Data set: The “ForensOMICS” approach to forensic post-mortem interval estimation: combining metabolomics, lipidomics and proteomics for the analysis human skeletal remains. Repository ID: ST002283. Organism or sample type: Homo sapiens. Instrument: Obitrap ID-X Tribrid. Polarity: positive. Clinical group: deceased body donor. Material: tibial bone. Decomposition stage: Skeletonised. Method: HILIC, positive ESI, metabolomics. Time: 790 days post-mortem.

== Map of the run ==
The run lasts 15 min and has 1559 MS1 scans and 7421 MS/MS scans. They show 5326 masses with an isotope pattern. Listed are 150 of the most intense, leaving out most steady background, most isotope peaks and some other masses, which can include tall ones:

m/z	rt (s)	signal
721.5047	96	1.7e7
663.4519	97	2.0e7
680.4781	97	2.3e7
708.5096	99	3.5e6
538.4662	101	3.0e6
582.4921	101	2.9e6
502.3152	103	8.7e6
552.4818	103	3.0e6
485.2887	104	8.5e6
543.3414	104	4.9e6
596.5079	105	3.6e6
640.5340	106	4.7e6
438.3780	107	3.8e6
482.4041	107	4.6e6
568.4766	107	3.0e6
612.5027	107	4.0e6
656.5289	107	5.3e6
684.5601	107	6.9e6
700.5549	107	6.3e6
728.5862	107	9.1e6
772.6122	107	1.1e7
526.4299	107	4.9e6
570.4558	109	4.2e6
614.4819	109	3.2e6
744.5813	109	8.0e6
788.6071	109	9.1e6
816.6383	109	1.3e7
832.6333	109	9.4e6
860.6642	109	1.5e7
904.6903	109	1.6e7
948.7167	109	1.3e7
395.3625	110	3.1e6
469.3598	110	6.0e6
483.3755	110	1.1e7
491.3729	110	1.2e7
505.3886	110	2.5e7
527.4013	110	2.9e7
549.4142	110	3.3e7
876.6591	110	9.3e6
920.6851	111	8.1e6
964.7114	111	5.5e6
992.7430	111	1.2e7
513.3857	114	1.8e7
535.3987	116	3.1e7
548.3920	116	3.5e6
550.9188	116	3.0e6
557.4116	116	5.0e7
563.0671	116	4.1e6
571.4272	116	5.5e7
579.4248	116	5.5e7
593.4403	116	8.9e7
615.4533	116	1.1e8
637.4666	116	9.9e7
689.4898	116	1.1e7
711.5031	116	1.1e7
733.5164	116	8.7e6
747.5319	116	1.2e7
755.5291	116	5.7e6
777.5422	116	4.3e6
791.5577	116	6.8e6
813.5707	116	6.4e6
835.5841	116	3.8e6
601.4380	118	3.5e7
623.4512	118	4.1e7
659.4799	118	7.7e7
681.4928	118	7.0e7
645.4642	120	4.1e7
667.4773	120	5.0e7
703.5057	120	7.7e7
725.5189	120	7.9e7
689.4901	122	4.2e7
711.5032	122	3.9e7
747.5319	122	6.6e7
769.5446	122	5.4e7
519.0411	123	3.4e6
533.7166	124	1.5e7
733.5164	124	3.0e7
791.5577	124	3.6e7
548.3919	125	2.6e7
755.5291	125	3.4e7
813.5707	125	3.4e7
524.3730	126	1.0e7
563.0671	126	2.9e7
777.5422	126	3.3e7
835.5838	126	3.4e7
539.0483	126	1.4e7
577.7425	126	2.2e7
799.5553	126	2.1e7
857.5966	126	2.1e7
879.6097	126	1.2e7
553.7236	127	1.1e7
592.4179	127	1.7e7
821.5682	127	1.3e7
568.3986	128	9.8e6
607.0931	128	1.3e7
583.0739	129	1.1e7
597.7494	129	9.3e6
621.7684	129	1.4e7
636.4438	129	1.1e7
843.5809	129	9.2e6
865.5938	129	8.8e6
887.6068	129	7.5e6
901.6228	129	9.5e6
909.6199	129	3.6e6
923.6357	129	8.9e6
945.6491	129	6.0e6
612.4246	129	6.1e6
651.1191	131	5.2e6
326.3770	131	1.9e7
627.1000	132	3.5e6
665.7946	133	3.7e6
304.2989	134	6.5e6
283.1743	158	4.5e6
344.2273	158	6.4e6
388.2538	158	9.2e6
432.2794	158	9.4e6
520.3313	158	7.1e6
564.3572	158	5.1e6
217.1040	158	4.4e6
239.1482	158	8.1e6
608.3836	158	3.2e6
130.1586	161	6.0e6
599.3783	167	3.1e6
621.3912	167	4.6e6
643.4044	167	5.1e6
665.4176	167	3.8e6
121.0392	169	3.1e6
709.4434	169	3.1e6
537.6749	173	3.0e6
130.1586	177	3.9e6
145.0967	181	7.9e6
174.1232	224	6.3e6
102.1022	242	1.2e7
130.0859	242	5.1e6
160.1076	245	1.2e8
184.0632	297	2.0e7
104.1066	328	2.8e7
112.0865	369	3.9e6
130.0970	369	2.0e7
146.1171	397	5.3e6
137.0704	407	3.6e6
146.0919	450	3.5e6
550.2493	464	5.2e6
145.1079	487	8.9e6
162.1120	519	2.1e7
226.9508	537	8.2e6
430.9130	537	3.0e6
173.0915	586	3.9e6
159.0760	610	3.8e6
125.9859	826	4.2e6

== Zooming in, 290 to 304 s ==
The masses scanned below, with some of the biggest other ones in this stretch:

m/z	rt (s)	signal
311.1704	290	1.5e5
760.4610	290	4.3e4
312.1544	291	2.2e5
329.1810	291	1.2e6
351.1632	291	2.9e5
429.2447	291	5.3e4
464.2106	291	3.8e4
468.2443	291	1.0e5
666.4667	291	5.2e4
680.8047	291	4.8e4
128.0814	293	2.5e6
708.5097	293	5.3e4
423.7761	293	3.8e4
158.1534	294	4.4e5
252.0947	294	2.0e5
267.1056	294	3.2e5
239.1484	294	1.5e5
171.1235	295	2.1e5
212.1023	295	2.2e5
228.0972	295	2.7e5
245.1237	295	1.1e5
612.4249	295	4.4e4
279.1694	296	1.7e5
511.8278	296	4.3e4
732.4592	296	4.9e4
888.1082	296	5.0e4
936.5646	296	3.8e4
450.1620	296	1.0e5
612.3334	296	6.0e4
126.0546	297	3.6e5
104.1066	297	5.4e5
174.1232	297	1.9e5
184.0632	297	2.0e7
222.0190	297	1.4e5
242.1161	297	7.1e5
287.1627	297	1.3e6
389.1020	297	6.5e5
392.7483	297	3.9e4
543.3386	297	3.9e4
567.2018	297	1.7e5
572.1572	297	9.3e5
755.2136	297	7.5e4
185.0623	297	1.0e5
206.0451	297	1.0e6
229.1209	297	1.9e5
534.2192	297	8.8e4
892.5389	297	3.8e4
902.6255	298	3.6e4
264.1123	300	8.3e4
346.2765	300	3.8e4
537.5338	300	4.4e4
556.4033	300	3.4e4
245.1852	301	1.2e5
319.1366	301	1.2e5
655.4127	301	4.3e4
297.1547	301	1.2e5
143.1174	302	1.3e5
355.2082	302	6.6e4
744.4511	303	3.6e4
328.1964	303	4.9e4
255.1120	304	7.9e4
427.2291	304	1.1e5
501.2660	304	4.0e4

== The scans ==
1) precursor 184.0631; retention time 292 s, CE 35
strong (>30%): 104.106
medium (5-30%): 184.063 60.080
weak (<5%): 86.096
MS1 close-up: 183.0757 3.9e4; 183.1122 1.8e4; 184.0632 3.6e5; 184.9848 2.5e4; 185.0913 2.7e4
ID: Peaks explained: 104.106 C5H14NO+, 60.080 C3H10N+. Ion formula C5H14NO4S+; adduct and structure open. Estimated probability 1.00. Class: Organic sulfuric acids and derivatives.

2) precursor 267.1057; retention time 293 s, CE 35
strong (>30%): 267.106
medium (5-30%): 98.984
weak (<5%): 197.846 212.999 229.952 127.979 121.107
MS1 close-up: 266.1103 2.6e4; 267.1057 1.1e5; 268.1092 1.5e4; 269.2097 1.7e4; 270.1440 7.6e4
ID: Ion formula C9H16N4NaO4+; adduct and structure open. Another ion of the same compound would help confirm this.

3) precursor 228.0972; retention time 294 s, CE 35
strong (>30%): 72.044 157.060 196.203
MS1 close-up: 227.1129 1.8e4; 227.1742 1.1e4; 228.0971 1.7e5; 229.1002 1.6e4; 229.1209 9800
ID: Assigned product ions: 157.060 C6H9N2O3+, 72.044 C3H6NO+. Ion formula C9H14N3O4+; adduct and structure open. Estimated probability 0.98.

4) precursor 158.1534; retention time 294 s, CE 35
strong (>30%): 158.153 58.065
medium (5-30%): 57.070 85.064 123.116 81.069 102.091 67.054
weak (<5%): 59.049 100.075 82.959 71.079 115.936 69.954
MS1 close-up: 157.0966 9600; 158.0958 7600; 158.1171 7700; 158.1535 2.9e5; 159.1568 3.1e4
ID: Peaks explained: 85.064 C5H9O+, 58.065 C3H8N+, 57.070 C4H9+. [M+H]+ of C9H19NO, probably 2,2,6,6-Tetramethyl-4-piperidinol, CC1(C)CC(O)CC(C)(C)N1. Estimated probability 0.76.
Structure candidates for C9H19NO [M+H]+, most likely first:
0.76 2,2,6,6-Tetramethyl-4-piperidinol, CC1(C)CC(O)CC(C)(C)N1
0.24 not listed

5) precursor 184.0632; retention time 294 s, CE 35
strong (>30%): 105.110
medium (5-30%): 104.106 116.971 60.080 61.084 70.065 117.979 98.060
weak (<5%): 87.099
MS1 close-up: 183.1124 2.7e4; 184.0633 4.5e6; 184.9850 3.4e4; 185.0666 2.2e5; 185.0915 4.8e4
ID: Ion formula C5H14NO4S+; adduct and structure open. A better scan would help confirm this. Much of the strong signal is not assigned to this ion.

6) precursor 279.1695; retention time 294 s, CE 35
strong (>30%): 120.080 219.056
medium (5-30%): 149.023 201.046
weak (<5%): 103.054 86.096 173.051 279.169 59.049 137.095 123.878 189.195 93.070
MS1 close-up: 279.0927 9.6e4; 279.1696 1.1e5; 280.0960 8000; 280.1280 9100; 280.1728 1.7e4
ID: Ion formula probably C15H23N2O3+. Estimated probability 0.66. The spectrum may be mixed.

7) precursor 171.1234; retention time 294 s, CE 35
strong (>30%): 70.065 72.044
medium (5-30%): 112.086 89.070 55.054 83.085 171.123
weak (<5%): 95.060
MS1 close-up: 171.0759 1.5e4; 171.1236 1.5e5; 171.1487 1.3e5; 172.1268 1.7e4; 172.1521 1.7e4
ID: Likely formula C7H14N4O ([M+H]+, ion C7H15N4O+). Estimated probability 0.76. The spectrum may be mixed.
Structure candidates for C7H14N4O [M+H]+, most likely first:
0.14 CC(=O)NC1CCCN1C(=N)N (in silico)
0.06 CC(=O)NCCC1CN=C(N)N1
0.03 CNC(=O)C1CCCN1C(=N)N (in silico)
0.03 N=C(N)N1CCCC1CC(N)=O (in silico)
0.74 not listed

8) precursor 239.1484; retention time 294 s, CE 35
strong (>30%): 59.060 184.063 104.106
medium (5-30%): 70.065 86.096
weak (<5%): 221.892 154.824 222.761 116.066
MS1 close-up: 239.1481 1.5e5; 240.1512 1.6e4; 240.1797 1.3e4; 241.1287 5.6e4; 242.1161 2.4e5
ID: Ion formula probably C10H23O6+. May be an in-source fragment. Much of the strong signal is not assigned to this ion.

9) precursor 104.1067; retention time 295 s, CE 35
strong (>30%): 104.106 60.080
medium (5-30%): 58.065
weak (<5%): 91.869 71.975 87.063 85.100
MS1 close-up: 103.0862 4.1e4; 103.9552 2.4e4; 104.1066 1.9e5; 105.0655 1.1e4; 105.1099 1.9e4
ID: Elutes with scan 1, which has this ion among its fragments, so it may be a piece broken off in the ion source. Going by this scan only: Peaks explained: 60.080 C3H10N+, 58.065 C3H8N+. Ion formula C5H14NO+; adduct and structure open. May be an in-source fragment. Estimated probability 1.00.

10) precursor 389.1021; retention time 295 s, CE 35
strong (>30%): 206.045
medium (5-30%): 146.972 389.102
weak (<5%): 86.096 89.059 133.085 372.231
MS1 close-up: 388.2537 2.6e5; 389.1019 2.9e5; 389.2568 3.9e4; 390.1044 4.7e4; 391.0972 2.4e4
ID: Appears at about the same time as scan 1, and the two masses fit one molecule, C5H13NO4S, as [M+H]+ there and [2M+Na]+ here. Tentatively choline sulfate, C[N+](C)(C)CCOS(=O)(=O)[O-] (C5H13NO4S, [2M+Na]+). Another ion of the same compound would help confirm this. Estimated probability 0.68.

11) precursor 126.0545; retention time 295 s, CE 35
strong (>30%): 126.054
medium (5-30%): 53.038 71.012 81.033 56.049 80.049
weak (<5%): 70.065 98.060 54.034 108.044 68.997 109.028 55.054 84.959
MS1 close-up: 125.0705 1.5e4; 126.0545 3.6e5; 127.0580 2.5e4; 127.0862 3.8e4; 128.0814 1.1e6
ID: Peaks explained: 81.033 C5H5O+, 80.049 C5H6N+, 71.012 C3H3O2+, 70.065 C4H8N+, 56.049 C3H6N+, 53.038 C4H5+. Ion formula C6H8NO2+; adduct and structure open. Estimated probability 1.00.

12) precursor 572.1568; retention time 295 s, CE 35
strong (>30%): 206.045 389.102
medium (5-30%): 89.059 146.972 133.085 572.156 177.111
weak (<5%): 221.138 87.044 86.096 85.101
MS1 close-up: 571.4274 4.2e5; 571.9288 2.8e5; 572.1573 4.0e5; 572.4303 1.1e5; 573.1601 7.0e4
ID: Unknown.

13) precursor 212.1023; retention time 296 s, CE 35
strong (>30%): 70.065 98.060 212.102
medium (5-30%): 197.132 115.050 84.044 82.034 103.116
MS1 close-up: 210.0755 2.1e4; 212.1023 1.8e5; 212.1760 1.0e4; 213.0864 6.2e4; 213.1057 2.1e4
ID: Assigned ions: 115.050 C4H7N2O2+, 98.060 C5H8NO+, 84.044 C4H6NO+, 70.065 C4H8N+. Ion formula C9H14N3O3+; adduct and structure open. Estimated probability 1.00.

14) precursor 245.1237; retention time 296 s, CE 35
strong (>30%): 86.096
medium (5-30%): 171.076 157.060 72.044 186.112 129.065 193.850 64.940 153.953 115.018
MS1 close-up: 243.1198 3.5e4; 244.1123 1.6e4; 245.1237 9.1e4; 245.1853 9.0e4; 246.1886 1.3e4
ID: Peaks explained: 171.076 C7H11N2O3+, 86.096 C5H12N+. Likely formula C9H16N4O4 ([M+H]+, ion C9H17N4O4+). Estimated probability 0.84. Class: Carboxylic acids and derivatives.

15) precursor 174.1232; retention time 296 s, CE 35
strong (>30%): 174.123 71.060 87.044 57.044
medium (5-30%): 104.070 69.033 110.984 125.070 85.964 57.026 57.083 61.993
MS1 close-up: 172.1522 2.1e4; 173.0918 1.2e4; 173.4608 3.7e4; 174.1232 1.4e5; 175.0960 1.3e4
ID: Peaks explained: 87.044 C4H7O2+, 71.060 C3H7N2+. Likely formula C7H15N3O2 ([M+H]+, ion C7H16N3O2+). Estimated probability 0.95. Class: Carboxylic acids and derivatives.
Structure candidates for C7H15N3O2 [M+H]+, most likely first:
0.21 CN=C(NC)NCCCC(=O)O (in silico)
0.79 not listed

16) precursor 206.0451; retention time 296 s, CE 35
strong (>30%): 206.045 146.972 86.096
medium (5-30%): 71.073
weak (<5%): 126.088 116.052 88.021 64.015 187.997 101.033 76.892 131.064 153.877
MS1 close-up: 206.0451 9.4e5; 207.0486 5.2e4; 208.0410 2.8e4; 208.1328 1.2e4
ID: Elutes with scan 10, and the two masses fit one molecule, C5H13NO4S, as [2M+Na]+ there and [M+Na]+ here. Fragment formulas: 146.972 C2H4NaO4S+, 126.088 C5H13NNaO+, 88.021 C3H6NS+, 86.096 C5H12N+. [M+Na]+ of C5H13NO4S, probably choline sulfate, C[N+](C)(C)CCOS(=O)(=O)[O-]. Estimated probability 0.78. Class: Organic sulfuric acids and derivatives.
Structure candidates for C5H13NO4S [M+Na]+, most likely first:
0.78 choline sulfate, C[N+](C)(C)CCOS(=O)(=O)[O-]
0.22 not listed

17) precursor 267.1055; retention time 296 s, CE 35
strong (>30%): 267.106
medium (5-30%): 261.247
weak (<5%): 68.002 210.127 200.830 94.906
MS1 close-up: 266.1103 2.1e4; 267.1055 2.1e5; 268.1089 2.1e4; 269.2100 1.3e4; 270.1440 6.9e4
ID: Elutes with scan 14, and the two masses fit one molecule, C9H16N4O4, as [M+H]+ there and [M+Na]+ here. So this ion is probably C9H16N4NaO4+.

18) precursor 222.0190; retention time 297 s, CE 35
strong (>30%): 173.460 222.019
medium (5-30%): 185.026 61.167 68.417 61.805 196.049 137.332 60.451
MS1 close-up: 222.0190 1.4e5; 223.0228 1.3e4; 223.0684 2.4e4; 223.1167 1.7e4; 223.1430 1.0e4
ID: Appears at about the same time as scan 16, and the two masses fit one molecule, C5H13NO4S, as [M+Na]+ there and [M+K]+ here. The ion is then C5H13KNO4S+.

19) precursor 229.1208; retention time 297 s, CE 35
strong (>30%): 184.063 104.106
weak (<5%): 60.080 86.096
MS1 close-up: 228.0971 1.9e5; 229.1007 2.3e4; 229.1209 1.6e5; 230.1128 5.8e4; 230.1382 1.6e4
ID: Mass differences fit C2H7N to 184.063.

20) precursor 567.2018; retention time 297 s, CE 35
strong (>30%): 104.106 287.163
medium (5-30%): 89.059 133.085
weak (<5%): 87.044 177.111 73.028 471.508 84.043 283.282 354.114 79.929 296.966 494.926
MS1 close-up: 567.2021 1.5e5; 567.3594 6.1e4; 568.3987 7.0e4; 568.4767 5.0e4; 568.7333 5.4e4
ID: Ranked ion formulas (unconfirmed): C22H35N2O15+, score 0.87. If C22H35N2O15+: assigned product ions: 287.163 C18H23O3+, 104.106 C5H14NO+.

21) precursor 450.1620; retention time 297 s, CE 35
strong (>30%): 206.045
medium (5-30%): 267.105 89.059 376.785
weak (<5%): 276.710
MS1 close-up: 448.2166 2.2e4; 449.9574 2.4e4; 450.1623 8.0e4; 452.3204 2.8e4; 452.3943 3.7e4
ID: No confident match or formula.

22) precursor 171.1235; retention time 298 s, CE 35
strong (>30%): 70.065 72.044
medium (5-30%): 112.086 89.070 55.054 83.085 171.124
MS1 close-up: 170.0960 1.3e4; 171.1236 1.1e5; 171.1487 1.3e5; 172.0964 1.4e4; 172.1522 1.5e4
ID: Peaks explained: 112.086 C5H10N3+, 89.070 C3H9N2O+, 72.044 C3H6NO+, 70.065 C4H8N+, 55.054 C4H7+. Likely formula C7H14N4O ([M+H]+, ion C7H15N4O+). Estimated probability 0.76. The spectrum may be mixed.
Structure candidates for C7H14N4O [M+H]+, most likely first:
0.14 CC(=O)NC1CCCN1C(=N)N (in silico)
0.06 CC(=O)NCCC1CN=C(N)N1
0.03 CNC(=O)C1CCCN1C(=N)N (in silico)
0.03 N=C(N)N1CCCC1CC(N)=O (in silico)
0.74 not listed

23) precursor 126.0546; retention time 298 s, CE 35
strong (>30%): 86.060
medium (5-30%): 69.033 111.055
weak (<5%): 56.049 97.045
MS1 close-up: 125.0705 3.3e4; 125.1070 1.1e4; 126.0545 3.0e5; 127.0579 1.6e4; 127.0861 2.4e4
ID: Ion formula C6H8NO2+; adduct and structure open. Estimated probability 0.99.
Structure candidates for C6H7NO2 [M+H]+, most likely first:
0.11 1-(2-oxoethenyl)pyrrolidin-2-one, O=C=CN1CCCC1=O
0.89 not listed

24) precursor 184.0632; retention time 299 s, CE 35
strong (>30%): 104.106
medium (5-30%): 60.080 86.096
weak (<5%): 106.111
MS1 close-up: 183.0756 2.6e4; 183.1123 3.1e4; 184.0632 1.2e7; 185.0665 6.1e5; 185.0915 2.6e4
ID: Appears at about the same time as scan 16, and the two masses fit one molecule, C5H13NO4S, as [M+Na]+ there and [M+H]+ here. The ion is then C5H14NO4S+.

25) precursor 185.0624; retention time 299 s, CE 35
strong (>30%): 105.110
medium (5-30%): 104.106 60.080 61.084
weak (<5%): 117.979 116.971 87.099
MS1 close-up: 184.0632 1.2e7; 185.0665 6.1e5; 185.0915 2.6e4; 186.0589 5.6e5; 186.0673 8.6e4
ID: Unknown. The spectrum may be mixed.

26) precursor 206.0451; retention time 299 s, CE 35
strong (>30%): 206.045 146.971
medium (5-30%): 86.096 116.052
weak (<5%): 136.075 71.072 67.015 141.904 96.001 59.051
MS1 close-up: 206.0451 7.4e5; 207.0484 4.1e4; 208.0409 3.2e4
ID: Elutes with scan 10, and the two masses fit one molecule, C5H13NO4S, as [2M+Na]+ there and [M+Na]+ here. Assigned product ions: 146.971 C2H4NaO4S+, 86.096 C5H12N+, 67.015 C2H4NaO+. [M+Na]+ of C5H13NO4S, probably choline sulfate, C[N+](C)(C)CCOS(=O)(=O)[O-]. Estimated probability 0.78.
Structure candidates for C5H13NO4S [M+Na]+, most likely first:
0.78 choline sulfate, C[N+](C)(C)CCOS(=O)(=O)[O-]
0.22 not listed

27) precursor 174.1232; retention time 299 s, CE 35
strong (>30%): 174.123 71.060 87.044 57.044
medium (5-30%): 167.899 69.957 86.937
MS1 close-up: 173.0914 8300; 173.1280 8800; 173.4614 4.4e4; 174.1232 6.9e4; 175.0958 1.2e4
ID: Assigned ions: 87.044 C4H7O2+, 71.060 C3H7N2+. Likely formula C7H15N3O2 ([M+H]+, ion C7H16N3O2+). Estimated probability 0.89.

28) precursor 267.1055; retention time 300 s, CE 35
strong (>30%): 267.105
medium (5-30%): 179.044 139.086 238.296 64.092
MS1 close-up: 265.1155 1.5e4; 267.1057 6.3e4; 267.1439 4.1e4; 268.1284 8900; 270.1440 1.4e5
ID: Comes out with scan 14, and together they fit one molecule, C9H16N4O4, as [M+H]+ there and [M+Na]+ here. So this ion is probably C9H16N4NaO4+.

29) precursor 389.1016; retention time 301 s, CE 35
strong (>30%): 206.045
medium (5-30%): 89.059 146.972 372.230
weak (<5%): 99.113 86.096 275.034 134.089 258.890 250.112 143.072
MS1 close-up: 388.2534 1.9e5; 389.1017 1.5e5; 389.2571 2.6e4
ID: Elutes with scan 16, and together they fit one molecule, C5H13NO4S, as [M+Na]+ there and [2M+Na]+ here. [2M+Na]+ of C5H13NO4S, probably choline sulfate, C[N+](C)(C)CCOS(=O)(=O)[O-]. Another ion of the same compound would help confirm this. Estimated probability 0.75.

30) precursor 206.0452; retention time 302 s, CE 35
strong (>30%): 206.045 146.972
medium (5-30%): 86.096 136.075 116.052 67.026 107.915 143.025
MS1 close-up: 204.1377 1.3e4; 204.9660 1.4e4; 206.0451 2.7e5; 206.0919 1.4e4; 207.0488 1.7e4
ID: Elutes with scan 10, and the two masses fit one molecule, C5H13NO4S, as [2M+Na]+ there and [M+Na]+ here. Assigned ions: 146.972 C2H4NaO4S+, 86.096 C5H12N+. [M+Na]+ of C5H13NO4S, probably choline sulfate, C[N+](C)(C)CCOS(=O)(=O)[O-]. Estimated probability 0.77.
Structure candidates for C5H13NO4S [M+Na]+, most likely first:
0.77 choline sulfate, C[N+](C)(C)CCOS(=O)(=O)[O-]
0.23 not listed

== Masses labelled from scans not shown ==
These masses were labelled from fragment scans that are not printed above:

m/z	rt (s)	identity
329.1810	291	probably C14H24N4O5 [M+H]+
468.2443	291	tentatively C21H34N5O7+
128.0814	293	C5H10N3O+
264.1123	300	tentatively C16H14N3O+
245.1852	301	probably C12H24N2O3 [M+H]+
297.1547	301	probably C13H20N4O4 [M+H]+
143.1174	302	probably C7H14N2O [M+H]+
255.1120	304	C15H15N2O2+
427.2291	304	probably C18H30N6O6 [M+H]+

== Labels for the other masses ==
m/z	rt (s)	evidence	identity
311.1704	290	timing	probably [M+H-H2O]+ of the molecule that gives 329.1810 (C14H24N4O5)
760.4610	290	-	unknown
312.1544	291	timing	probably [M+H-NH3]+ of the molecule that gives 329.1810 (C14H24N4O5)
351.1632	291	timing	probably [M+Na]+ of the molecule that gives 329.1810 (C14H24N4O5)
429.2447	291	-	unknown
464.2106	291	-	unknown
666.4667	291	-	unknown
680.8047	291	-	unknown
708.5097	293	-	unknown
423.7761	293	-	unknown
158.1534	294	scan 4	likely 2,2,6,6-Tetramethyl-4-piperidinol, C9H19NO [M+H]+, usually a lab contaminant
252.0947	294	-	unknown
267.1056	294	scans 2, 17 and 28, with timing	probably [M+Na]+ of the molecule that gives 245.1237 (C9H16N4O4)
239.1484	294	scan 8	tentatively C10H23O6+ (the spectrum may be mixed)
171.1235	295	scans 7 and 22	probably C7H14N4O [M+H]+ (the spectrum may be mixed)
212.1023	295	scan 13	C9H14N3O3+
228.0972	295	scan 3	C9H14N3O4+
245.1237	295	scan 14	probably C9H16N4O4 [M+H]+
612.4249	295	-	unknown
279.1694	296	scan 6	tentatively C15H23N2O3+ (the spectrum may be mixed)
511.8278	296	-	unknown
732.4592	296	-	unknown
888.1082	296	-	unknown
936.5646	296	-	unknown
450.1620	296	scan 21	unknown
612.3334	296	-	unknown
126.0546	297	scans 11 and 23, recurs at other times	C6H8NO2+ (perhaps background, or a peak's tail)
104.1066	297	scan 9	C5H14NO+
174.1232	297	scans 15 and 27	probably C7H15N3O2 [M+H]+
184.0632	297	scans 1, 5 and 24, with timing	probably [M+H]+ of the molecule that gives 206.0451 (likely choline sulfate)
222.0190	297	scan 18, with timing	probably [M+K]+ of the molecule that gives 206.0451 (likely choline sulfate)
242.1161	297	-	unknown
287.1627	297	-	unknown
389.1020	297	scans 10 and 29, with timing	probably [2M+Na]+ of the molecule that gives 206.0451 (likely choline sulfate)
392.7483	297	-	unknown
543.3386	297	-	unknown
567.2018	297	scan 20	unknown
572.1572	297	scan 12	unknown
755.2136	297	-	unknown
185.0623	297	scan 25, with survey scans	probably an isotope peak of 184.0632
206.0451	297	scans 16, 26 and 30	likely choline sulfate, C5H13NO4S [M+Na]+
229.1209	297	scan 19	unknown
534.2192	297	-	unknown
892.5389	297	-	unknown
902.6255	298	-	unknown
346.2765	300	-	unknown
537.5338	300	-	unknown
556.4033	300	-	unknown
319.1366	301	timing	probably [M+Na]+ of the molecule that gives 297.1547 (C13H20N4O4)
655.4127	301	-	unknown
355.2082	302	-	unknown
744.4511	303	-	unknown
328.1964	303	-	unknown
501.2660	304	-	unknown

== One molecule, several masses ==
- At 291 s, 4 masses probably come from one molecule, C14H24N4O5: 329.1810 [M+H]+, 351.1632 [M+Na]+, 311.1704 [M+H-H2O]+ and 312.1544 [M+H-NH3]+.
- At 295 s, 2 masses probably come from one molecule, C9H16N4O4: 245.1237 [M+H]+ and 267.1056 [M+Na]+.
- At 297 s, 4 masses probably come from one molecule, likely choline sulfate (C5H13NO4S): 206.0451 [M+Na]+, 184.0632 [M+H]+, 222.0190 [M+K]+ and 389.1020 [2M+Na]+.
- At 301 s, 2 masses probably come from one molecule, C13H20N4O4: 297.1547 [M+H]+ and 319.1366 [M+Na]+.